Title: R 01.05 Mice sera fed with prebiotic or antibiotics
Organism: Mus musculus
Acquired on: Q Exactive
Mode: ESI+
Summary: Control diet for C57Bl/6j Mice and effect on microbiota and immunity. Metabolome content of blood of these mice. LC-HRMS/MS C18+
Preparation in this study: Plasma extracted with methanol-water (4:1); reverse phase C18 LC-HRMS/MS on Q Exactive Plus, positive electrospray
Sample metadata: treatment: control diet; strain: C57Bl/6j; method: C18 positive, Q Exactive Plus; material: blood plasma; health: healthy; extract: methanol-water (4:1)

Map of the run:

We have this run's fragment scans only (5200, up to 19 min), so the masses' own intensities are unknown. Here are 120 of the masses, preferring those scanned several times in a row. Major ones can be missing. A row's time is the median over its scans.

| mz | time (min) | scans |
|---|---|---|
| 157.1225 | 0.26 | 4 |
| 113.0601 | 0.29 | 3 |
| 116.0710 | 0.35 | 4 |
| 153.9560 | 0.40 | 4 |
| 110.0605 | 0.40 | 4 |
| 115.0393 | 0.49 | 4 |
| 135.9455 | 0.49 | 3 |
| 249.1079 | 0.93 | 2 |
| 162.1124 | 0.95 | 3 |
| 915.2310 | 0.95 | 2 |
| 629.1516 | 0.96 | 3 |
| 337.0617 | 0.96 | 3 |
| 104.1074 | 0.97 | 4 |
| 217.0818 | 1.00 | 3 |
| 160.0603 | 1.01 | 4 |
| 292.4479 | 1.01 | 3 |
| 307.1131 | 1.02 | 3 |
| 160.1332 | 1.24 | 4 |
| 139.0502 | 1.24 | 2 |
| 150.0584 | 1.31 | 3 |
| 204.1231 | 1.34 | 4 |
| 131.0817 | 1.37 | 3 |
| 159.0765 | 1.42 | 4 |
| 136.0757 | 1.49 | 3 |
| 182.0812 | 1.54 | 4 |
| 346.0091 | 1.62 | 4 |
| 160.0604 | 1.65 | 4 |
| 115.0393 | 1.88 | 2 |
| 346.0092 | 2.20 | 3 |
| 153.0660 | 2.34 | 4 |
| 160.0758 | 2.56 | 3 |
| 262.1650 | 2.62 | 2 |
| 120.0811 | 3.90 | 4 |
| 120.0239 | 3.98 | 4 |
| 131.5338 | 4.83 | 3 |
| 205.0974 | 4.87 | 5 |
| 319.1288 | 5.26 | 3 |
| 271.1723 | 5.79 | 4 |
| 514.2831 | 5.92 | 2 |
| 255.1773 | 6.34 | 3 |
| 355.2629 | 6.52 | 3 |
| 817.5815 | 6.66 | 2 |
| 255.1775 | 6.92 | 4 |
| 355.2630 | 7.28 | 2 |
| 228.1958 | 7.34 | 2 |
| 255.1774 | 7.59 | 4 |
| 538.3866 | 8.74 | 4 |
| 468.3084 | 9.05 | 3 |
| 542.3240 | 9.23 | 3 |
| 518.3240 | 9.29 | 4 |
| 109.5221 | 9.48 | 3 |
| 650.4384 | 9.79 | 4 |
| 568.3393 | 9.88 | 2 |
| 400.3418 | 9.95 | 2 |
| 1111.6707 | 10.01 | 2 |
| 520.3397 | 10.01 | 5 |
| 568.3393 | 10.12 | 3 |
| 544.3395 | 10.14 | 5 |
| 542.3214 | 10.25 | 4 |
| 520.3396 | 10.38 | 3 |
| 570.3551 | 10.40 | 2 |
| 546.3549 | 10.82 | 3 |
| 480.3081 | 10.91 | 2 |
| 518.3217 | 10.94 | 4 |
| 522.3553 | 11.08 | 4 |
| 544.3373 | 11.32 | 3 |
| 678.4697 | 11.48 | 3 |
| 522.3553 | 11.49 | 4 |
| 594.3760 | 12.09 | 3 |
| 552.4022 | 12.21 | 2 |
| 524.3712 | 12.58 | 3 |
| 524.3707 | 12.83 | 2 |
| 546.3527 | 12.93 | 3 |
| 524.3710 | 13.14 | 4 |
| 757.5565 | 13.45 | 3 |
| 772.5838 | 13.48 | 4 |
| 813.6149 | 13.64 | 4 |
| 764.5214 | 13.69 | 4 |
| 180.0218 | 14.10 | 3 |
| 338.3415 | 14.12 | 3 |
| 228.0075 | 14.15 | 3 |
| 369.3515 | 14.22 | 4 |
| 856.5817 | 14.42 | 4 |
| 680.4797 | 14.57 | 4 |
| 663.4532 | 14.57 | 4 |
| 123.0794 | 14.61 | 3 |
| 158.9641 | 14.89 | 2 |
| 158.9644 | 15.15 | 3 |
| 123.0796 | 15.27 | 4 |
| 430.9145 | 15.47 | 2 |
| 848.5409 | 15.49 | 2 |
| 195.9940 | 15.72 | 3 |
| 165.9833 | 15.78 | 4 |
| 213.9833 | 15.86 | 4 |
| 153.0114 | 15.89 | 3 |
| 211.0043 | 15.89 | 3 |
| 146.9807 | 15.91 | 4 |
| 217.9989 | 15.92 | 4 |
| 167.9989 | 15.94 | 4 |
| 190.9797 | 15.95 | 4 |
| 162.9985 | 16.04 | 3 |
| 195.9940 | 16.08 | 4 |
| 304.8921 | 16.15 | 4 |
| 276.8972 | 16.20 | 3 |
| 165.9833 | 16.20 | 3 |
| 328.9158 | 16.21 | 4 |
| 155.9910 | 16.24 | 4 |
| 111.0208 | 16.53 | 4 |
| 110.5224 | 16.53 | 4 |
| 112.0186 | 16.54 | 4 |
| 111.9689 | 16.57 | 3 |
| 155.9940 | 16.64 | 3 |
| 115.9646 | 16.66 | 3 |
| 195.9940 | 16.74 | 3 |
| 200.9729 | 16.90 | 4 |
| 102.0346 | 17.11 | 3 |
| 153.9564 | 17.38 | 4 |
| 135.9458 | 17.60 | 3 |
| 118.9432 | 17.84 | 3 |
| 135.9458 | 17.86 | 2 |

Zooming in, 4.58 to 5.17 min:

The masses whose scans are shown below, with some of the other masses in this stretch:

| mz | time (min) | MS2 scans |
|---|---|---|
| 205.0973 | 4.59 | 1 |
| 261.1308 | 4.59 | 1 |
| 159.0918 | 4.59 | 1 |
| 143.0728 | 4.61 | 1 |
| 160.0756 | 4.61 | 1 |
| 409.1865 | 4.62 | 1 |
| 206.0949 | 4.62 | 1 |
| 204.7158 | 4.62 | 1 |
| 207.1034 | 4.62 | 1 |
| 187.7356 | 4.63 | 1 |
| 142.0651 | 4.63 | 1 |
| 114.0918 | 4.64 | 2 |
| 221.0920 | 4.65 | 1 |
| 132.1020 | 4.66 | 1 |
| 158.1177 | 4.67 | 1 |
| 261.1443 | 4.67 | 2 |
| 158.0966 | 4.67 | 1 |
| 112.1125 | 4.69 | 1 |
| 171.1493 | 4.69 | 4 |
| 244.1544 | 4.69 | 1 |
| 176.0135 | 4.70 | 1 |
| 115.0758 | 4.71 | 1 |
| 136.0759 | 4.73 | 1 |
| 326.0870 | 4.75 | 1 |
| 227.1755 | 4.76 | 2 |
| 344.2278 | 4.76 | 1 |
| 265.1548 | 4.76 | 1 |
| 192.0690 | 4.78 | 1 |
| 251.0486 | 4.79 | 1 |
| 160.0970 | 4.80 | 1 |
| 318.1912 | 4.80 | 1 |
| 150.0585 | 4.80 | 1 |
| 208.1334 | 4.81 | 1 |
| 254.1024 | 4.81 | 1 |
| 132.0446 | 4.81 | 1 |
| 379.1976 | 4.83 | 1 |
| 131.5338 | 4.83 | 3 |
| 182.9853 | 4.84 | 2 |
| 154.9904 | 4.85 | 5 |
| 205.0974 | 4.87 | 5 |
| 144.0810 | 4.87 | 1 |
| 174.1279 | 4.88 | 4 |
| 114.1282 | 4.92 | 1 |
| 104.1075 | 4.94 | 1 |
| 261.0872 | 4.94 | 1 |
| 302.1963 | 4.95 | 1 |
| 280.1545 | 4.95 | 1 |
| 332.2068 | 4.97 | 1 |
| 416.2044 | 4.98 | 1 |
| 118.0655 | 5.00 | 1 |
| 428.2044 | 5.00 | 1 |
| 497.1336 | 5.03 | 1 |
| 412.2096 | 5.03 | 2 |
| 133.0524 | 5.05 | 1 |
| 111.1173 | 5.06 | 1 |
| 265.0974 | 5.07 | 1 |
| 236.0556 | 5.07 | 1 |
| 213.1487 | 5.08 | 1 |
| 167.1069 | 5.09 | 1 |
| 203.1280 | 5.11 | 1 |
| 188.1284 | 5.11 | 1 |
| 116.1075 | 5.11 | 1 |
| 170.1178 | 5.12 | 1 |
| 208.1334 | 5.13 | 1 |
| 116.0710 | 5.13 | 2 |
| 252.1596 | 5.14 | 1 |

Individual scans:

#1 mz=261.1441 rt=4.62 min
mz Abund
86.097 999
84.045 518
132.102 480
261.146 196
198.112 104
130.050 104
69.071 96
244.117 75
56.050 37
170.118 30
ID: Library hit: gamma-Glutamylleucine; C11H20N2O5; [M+H]+; C(CC(O)=NC(CC(C)C)C(=O)O)C(N)C(=O)O. Regioisomers cannot be ruled out by MS2. Belongs to Organic acids and derivatives / Carboxylic acids and derivatives.
Annotated peaks:
m/z 261.146 C11H21N2O5+ precursor
m/z 198.112 C10H16NO3+
m/z 170.118 C9H16NO2+
m/z 132.102 C6H14NO2+
m/z 130.050 C5H8NO3+
m/z 86.097 C5H12N+
m/z 84.045 C4H6NO+
m/z 56.050 C3H6N+

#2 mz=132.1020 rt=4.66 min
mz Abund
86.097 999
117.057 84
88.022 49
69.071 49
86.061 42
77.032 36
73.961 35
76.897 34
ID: Tentatively Isoleucine, CCC(C)C(N)C(=O)O or a related isomer (C6H13NO2, [M+H]+). Class: Carboxylic acids and derivatives.
Annotated peaks:
m/z 86.097 C5H12N+
m/z 86.061 C4H8NO+
m/z 69.071 C5H9+

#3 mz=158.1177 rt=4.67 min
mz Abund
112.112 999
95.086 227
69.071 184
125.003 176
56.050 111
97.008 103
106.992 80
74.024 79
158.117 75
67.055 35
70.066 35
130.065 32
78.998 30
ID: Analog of cycloleucine (NC1(C(=O)O)CCCC1); mass difference +28.0313, +C2H4. So [M+H]+ of C8H15NO2. The link is tentative.
Annotated peaks:
m/z 158.117 C8H16NO2+ precursor
m/z 112.112 C7H14N+
m/z 95.086 C7H11+
m/z 70.066 C4H8N+
m/z 69.071 C5H9+
m/z 67.055 C5H7+
m/z 56.050 C3H6N+

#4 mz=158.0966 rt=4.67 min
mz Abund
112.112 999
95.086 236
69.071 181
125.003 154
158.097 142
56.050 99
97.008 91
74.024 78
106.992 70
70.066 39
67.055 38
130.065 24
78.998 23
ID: Best ion formula, uncertain: C11H12N+. May be an in-source fragment. Some main peaks are unassigned, so the spectrum may be mixed.

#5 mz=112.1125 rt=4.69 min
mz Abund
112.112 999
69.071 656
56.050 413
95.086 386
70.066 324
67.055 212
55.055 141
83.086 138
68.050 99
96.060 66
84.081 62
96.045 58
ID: Likely formula C7H13N ([M+H]+, ion C7H14N+).
Annotated peaks:
m/z 112.112 C7H14N+ precursor
m/z 95.086 C7H11+
m/z 84.081 C5H10N+
m/z 83.086 C6H11+
m/z 70.066 C4H8N+
m/z 69.071 C5H9+
m/z 68.050 C4H6N+
m/z 67.055 C5H7+
m/z 56.050 C3H6N+
m/z 55.055 C4H7+

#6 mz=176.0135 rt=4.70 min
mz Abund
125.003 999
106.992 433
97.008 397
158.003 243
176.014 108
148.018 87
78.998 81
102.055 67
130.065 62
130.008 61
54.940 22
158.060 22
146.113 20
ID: Precursor loses H2O to 158.003.

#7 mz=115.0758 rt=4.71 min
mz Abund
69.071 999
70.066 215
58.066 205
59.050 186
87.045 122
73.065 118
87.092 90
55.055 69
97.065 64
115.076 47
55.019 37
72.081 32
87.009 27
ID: Precursor loses C2H4 to 87.045, C2H2O to 73.065, CH2O2 to 69.071. Small ions: 97.065 C6H9O+, 87.045 C4H7O2+, 73.065 C4H9O+, 70.066 C4H8N+, 69.071 C5H9+, 59.050 C3H7O+, 58.066 C3H8N+, 55.055 C4H7+. Often a marker: 70.066 (proline immonium); isomers are possible.

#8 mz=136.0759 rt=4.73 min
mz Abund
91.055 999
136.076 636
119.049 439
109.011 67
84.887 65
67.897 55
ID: Ion formula C8H10NO+; adduct and structure open.
Annotated peaks:
m/z 136.076 C8H10NO+ precursor
m/z 119.049 C8H7O+
m/z 91.055 C7H7+

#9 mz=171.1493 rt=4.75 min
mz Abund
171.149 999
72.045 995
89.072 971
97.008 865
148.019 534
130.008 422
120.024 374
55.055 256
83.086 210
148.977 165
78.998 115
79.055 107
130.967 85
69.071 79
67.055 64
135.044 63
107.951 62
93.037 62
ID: Likely formula C9H18N2O ([M+H]+, ion C9H19N2O+).
Annotated peaks:
m/z 171.149 C9H19N2O+ precursor
m/z 89.072 C3H9N2O+
m/z 83.086 C6H11+
m/z 79.055 C6H7+
m/z 72.045 C3H6NO+
m/z 69.071 C5H9+
m/z 67.055 C5H7+
m/z 55.055 C4H7+
Structure candidates for C9H18N2O [M+H]+, most likely first:
3-Cyclohexyl-1,1-dimethylurea, CN(C)C(=O)NC1CCCCC1 43%
not listed 57%

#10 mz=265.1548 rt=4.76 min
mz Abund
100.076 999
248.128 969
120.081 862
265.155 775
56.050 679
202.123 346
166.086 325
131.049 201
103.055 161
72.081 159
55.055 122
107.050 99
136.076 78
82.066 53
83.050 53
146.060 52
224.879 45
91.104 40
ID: Tentatively 2-(5-aminopentanoylamino)-3-phenylpropanoic acid, NCCCCC(=O)NC(Cc1ccccc1)C(=O)O (C14H20N2O3, [M+H]+). Class: Carboxylic acids and derivatives.
Annotated peaks:
m/z 265.155 C14H21N2O3+ precursor
m/z 202.123 C13H16NO+
m/z 166.086 C9H12NO2+
m/z 146.060 C9H8NO+
m/z 136.076 C8H10NO+
m/z 131.049 C9H7O+
m/z 120.081 C8H10N+
m/z 107.050 C7H7O+
m/z 103.055 C8H7+
m/z 100.076 C5H10NO+
m/z 83.050 C5H7O+
m/z 82.066 C5H8N+
m/z 72.081 C4H10N+
m/z 56.050 C3H6N+
m/z 55.055 C4H7+
Structure candidates for C14H20N2O3 [M+H]+, most likely first:
2-(5-aminopentanoylamino)-3-phenylpropanoic acid, NCCCCC(=O)NC(Cc1ccccc1)C(=O)O 60%
not listed 40%

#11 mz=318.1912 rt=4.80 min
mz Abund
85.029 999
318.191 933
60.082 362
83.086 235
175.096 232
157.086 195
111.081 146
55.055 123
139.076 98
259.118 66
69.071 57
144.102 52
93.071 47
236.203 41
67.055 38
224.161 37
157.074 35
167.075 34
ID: Tentatively the lipid CAR 8:1;O2 (C15H27NO6, [M+H]+).
Annotated peaks:
m/z 318.191 C15H28NO6+ precursor
m/z 259.118 C12H19O6+
m/z 175.096 C8H15O4+
m/z 157.086 C8H13O3+
m/z 144.102 C7H14NO2+
m/z 139.076 C8H11O2+
m/z 111.081 C7H11O+
m/z 93.071 C7H9+
m/z 85.029 C4H5O2+
m/z 83.086 C6H11+
m/z 69.071 C5H9+
m/z 60.082 C3H10N+
m/z 55.055 C4H7+

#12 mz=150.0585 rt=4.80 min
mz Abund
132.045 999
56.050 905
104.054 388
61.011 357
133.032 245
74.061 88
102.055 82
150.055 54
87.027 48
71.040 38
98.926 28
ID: Ion formula C5H12NO2S+; adduct and structure open. Class: Carboxylic acids and derivatives. May be an in-source fragment.
Annotated peaks:
m/z 133.032 C5H9O2S+
m/z 104.054 C4H10NS+
m/z 102.055 C4H8NO2+
m/z 87.027 C4H7S+
m/z 74.061 C3H8NO+
m/z 61.011 C2H5S+
m/z 56.050 C3H6N+

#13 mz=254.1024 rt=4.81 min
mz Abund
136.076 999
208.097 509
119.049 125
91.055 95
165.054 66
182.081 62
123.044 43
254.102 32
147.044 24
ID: Tentatively N-Lactoyl-tyrosine (N-Lac-Tyr), CC(O)C(=O)NC(Cc1ccc(O)cc1)C(=O)O (C12H15NO5, [M+H]+). Class: Carboxylic acids and derivatives.
Annotated peaks:
m/z 254.102 C12H16NO5+ precursor
m/z 208.097 C11H14NO3+
m/z 182.081 C9H12NO3+
m/z 165.054 C9H9O3+
m/z 136.076 C8H10NO+
m/z 123.044 C7H7O2+
m/z 119.049 C8H7O+
m/z 91.055 C7H7+
Structure candidates for C12H15NO5 [M+H]+, most likely first:
N-Lactoyl-tyrosine (N-Lac-Tyr), CC(O)C(=O)NC(Cc1ccc(O)cc1)C(=O)O 65%
not listed 35%

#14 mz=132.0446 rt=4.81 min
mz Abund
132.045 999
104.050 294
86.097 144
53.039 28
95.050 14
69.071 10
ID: Best ion formula, uncertain: C8H6NO+. This scan alone may not settle the call.
Annotated peaks:
m/z 132.045 C8H6NO+ precursor
m/z 104.050 C7H6N+
Structure candidates for C8H5NO [M+H]+, most likely first:
Benzoyl cyanide, N#CC(=O)c1ccccc1 11%
4-cyanobenzaldehyde, N#Cc1ccc(C=O)cc1 4%
not listed 85%

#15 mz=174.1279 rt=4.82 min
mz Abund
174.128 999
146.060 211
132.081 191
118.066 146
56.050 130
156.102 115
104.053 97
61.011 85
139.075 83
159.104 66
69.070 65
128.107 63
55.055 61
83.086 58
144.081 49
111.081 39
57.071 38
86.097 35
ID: Best ion formula, uncertain: C12H16N+.
Annotated peaks:
m/z 174.128 C12H16N+ precursor
m/z 159.104 C11H13N+•
m/z 144.081 C10H10N+
m/z 132.081 C9H10N+
m/z 118.066 C8H8N+
m/z 86.097 C5H12N+
m/z 83.086 C6H11+
m/z 69.070 C5H9+
m/z 57.071 C4H9+
m/z 56.050 C3H6N+
m/z 55.055 C4H7+
Structure candidates for C12H15N [M+H]+, most likely first:
2,2,4-Trimethyl-1,2-dihydroquinoline, CC1=CC(C)(C)Nc2ccccc21 13%
not listed 87%

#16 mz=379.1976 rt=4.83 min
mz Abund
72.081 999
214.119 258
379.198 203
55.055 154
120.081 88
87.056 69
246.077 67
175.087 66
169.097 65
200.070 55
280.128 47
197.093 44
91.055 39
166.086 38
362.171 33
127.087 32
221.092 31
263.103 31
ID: [M+H]+ of C18H26N4O5; probably Val-Asn-Phe, CC(C)C(N)C(=O)NC(CC(N)=O)C(=O)NC(Cc1ccccc1)C(=O)O or a near isomer. Class: Polypeptides.
Annotated peaks:
m/z 379.198 C18H27N4O5+ precursor
m/z 246.077 C13H12NO4+
m/z 214.119 C9H16N3O3+
m/z 197.093 C9H13N2O3+
m/z 175.087 C10H11N2O+
m/z 169.097 C8H13N2O2+
m/z 120.081 C8H10N+
m/z 87.056 C3H7N2O+
m/z 72.081 C4H10N+
m/z 55.055 C4H7+

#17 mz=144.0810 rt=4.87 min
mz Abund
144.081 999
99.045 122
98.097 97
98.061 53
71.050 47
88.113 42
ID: Best ion formula, uncertain: C10H10N+. This scan alone may not settle the call.

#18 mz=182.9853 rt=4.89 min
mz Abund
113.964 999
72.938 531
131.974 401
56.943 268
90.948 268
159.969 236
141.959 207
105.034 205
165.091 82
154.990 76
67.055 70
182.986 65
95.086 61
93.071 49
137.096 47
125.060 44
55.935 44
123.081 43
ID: Reads as iron adduct ion (FeC5H7N2O2+). This scan alone may not settle the call.

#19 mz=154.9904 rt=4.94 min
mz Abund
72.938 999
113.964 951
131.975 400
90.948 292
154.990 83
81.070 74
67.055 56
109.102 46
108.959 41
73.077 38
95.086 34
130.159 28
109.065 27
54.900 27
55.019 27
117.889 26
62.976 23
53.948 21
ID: Likely inorganic or metal-containing ion.

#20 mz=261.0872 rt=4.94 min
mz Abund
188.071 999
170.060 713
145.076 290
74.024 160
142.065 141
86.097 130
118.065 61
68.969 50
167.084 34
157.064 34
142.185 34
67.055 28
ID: [M+H]+ of C13H12N2O4, probably O=C(O)C1Cc2c([nH]c3ccccc23)C(C(=O)O)N1.
Annotated peaks:
m/z 188.071 C11H10NO2+
m/z 170.060 C11H8NO+
m/z 145.076 C9H9N2+
m/z 142.065 C10H8N+
m/z 118.065 C8H8N+
m/z 74.024 C2H4NO2+
Structure candidates for C13H12N2O4 [M+H]+, most likely first:
O=C(O)C1Cc2c([nH]c3ccccc23)C(C(=O)O)N1 72%
not listed 28%

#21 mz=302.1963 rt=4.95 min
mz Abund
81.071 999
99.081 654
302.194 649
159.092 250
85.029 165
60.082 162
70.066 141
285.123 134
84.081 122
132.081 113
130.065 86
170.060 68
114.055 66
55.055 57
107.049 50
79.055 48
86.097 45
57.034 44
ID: Tentative formulas, best first: C15H28NO5+, score 0.75. Top candidate: [M+H]+ of C15H27NO5. If C15H28NO5+: fragments: 132.081 C9H10N+, 130.065 C9H8N+, 114.055 C5H8NO2+, 107.049 C7H7O+, 99.081 C6H11O+, 86.097 C5H12N+, 85.029 C4H5O2+, 84.081 C5H10N+, 81.071 C6H9+, 79.055 C6H7+, 70.066 C4H8N+, 60.082 C3H10N+, 57.034 C3H5O+, 55.055 C4H7+.

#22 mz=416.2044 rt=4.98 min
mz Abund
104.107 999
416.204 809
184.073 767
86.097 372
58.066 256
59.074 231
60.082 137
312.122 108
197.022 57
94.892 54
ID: Tentatively the lipid LPC 8:0;O2 (C16H34NO9P, [M+H]+).
Annotated peaks:
m/z 416.204 C16H35NO9P+ precursor
m/z 312.122 C11H23NO7P+
m/z 197.022 C5H10O6P+
m/z 184.073 C5H15NO4P+
m/z 104.107 C5H14NO+
m/z 86.097 C5H12N+
m/z 60.082 C3H10N+
m/z 58.066 C3H8N+

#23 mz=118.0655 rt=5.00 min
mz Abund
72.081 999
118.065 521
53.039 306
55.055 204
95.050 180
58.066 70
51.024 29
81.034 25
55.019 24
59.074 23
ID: Ion formula C8H8N+; adduct and structure open. May be an in-source fragment.

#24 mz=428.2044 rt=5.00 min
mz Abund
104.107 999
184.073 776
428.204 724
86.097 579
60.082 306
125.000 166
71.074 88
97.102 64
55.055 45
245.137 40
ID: Probably LPC 9:1;O2, C17H34NO9P, as [M+H]+.
Annotated peaks:
m/z 428.204 C17H35NO9P+ precursor
m/z 184.073 C5H15NO4P+
m/z 125.000 C2H6O4P+
m/z 104.107 C5H14NO+
m/z 97.102 C7H13+
m/z 86.097 C5H12N+
m/z 60.082 C3H10N+
m/z 55.055 C4H7+

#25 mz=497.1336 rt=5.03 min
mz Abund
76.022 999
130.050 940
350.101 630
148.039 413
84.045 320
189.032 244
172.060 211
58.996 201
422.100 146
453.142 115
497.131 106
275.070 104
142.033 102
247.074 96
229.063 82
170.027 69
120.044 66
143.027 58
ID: Likely formula C20H24N4O9S ([M+H]+, ion C20H25N4O9S+). Class: Carboxylic acids and derivatives.
Annotated peaks:
m/z 497.131 C20H25N4O9S+ precursor
m/z 172.060 C5H8N4O3+•
m/z 170.027 C7H8NO2S+
m/z 148.039 C8H6NO2+
m/z 143.027 C5H7N2OS+
m/z 142.033 C6H8NOS+
m/z 130.050 C5H8NO3+
m/z 120.044 C7H6NO+
m/z 84.045 C4H6NO+
m/z 76.022 C2H6NS+
m/z 58.996 C2H3S+

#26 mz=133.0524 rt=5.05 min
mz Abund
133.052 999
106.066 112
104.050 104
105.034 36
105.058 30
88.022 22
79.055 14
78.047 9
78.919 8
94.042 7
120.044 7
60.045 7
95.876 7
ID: Precursor loses CO to 105.058. Small ions: 104.050 C7H6N+, 79.055 C6H7+.

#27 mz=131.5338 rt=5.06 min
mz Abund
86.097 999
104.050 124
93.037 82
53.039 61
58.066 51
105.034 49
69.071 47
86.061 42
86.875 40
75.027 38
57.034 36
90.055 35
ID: Unknown.

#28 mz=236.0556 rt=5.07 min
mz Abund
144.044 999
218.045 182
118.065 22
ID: Likely formula C11H9NO5 ([M+H]+, ion C11H10NO5+).
Annotated peaks:
m/z 218.045 C11H8NO4+
m/z 144.044 C9H6NO+

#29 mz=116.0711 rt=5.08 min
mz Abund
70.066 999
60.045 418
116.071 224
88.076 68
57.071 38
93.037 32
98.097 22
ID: [M+H]+ of C5H9NO2, probably Proline, O=C(O)C1CCCN1. Class: Carboxylic acids and derivatives.
Annotated peaks:
m/z 116.071 C5H10NO2+ precursor
m/z 88.076 C4H10NO+
m/z 70.066 C4H8N+ pyrrolinium (proline/pyrrolidine immonium)
m/z 60.045 C2H6NO+
Structure candidates for C5H9NO2 [M+H]+, most likely first:
Proline, O=C(O)C1CCCN1 85%
not listed 15%

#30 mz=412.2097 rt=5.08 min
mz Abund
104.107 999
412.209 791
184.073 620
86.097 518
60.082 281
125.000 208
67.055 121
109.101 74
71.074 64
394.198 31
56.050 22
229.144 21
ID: Tentatively the lipid LPC 9:1;O (C17H34NO8P, [M+H]+).
Annotated peaks:
m/z 412.209 C17H35NO8P+ precursor
m/z 184.073 C5H15NO4P+
m/z 125.000 C2H6O4P+
m/z 109.101 C8H13+
m/z 104.107 C5H14NO+
m/z 86.097 C5H12N+
m/z 67.055 C5H7+
m/z 60.082 C3H10N+

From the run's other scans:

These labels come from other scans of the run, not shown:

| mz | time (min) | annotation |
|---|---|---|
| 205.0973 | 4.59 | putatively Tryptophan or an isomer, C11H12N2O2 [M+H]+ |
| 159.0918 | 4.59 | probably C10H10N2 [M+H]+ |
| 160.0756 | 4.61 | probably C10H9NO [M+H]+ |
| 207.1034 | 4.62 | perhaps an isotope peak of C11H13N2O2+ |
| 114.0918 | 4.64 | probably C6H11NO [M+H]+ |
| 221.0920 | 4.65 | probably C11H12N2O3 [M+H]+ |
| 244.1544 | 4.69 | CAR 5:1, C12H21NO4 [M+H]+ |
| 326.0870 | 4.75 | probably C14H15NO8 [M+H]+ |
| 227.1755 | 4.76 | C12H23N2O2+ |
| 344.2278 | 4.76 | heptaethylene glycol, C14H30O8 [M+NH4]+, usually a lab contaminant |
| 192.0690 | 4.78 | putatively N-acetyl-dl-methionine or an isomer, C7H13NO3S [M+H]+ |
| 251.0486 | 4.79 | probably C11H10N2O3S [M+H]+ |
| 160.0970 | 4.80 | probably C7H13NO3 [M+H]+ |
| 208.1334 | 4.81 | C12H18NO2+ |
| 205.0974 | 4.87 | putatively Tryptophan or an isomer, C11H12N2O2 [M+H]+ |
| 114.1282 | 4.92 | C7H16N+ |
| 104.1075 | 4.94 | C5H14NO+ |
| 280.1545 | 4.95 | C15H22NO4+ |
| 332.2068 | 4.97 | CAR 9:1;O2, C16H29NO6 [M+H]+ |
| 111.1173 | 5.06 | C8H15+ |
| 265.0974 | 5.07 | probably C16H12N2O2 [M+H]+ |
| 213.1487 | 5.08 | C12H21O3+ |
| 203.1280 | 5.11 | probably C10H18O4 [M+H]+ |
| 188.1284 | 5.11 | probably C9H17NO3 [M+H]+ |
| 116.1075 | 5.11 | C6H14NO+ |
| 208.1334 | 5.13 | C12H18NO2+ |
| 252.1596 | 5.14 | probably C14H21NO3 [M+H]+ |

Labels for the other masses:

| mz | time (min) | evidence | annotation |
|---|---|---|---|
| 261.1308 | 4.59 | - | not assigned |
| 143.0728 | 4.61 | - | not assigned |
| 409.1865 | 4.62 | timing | probably [2M+H]+ of the molecule that gives 205.0973 (putatively Tryptophan or an isomer) |
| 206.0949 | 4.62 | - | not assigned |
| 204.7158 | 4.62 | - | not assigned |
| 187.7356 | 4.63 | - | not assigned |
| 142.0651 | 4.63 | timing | probably [M+H-NH3]+ of the molecule that gives 159.0918 (C10H10N2) |
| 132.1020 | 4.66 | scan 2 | tentatively Isoleucine or an isomer, C6H13NO2 [M+H]+ |
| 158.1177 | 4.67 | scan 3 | probably C8H15NO2 [M+H]+ |
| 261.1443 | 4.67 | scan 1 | putatively gamma-Glutamylleucine or an isomer, C11H20N2O5 [M+H]+ |
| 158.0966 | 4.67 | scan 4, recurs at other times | tentatively C11H12N+ (the spectrum may be mixed) (perhaps background, or a peak's tail) |
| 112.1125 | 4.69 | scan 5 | probably C7H13N [M+H]+ |
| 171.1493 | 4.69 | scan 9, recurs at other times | probably C9H18N2O [M+H]+ (perhaps background, or a peak's tail) |
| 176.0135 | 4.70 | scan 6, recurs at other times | not assigned (perhaps background, or a peak's tail) |
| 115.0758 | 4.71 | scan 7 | not assigned |
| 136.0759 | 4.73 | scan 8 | C8H10NO+ |
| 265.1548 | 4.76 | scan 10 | tentatively 2-(5-aminopentanoylamino)-3-phenylpropanoic acid, C14H20N2O3 [M+H]+ |
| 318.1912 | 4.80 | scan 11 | tentatively CAR 8:1;O2, C15H27NO6 [M+H]+ |
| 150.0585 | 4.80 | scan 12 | C5H12NO2S+ |
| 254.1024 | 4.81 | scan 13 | tentatively N-Lactoyl-tyrosine (N-Lac-Tyr), C12H15NO5 [M+H]+ |
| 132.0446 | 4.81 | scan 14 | tentatively C8H6NO+ |
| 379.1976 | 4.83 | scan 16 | likely Val-Asn-Phe or an isomer, C18H26N4O5 [M+H]+ |
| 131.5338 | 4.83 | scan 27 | not assigned |
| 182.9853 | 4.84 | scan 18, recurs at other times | probably an iron adduct ion (perhaps background, or a peak's tail) |
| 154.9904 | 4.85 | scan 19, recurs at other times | probably an inorganic or metal-containing ion (perhaps background, or a peak's tail) |
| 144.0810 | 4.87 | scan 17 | tentatively C10H10N+ |
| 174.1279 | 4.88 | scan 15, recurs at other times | tentatively C12H16N+ (perhaps background, or a peak's tail) |
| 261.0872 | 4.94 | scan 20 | likely O=C(O)C1Cc2c([nH]c3ccccc23)C(C(=O)O)N1, C13H12N2O4 [M+H]+ |
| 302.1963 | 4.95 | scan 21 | not assigned |
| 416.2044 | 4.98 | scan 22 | tentatively LPC 8:0;O2, C16H34NO9P [M+H]+ |
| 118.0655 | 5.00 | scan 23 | probably C8H8N+ |
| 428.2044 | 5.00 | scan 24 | likely LPC 9:1;O2, C17H34NO9P [M+H]+ |
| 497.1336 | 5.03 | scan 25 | probably C20H24N4O9S [M+H]+ |
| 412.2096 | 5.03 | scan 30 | tentatively LPC 9:1;O, C17H34NO8P [M+H]+ |
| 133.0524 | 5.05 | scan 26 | not assigned |
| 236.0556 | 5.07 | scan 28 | probably C11H9NO5 [M+H]+ |
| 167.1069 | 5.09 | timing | probably [M+H-2H2O]+ of the molecule that gives 203.1280 (C10H18O4) |
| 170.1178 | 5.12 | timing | probably [M+H-H2O]+ of the molecule that gives 188.1284 (C9H17NO3) |
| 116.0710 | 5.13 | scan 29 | likely Proline, C5H9NO2 [M+H]+ |

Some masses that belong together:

- At 4.59 min, 2 masses probably come from one molecule, putatively Tryptophan or an isomer (C11H12N2O2): 205.0973 [M+H]+ and 409.1865 [2M+H]+.
- At 4.59 min, 2 masses probably come from one molecule, C10H10N2: 159.0918 [M+H]+ and 142.0651 [M+H-NH3]+.
- At 5.11 min, 2 masses probably come from one molecule, C10H18O4: 203.1280 [M+H]+ and 167.1069 [M+H-2H2O]+.
- At 5.11 min, 2 masses probably come from one molecule, C9H17NO3: 188.1284 [M+H]+ and 170.1178 [M+H-H2O]+.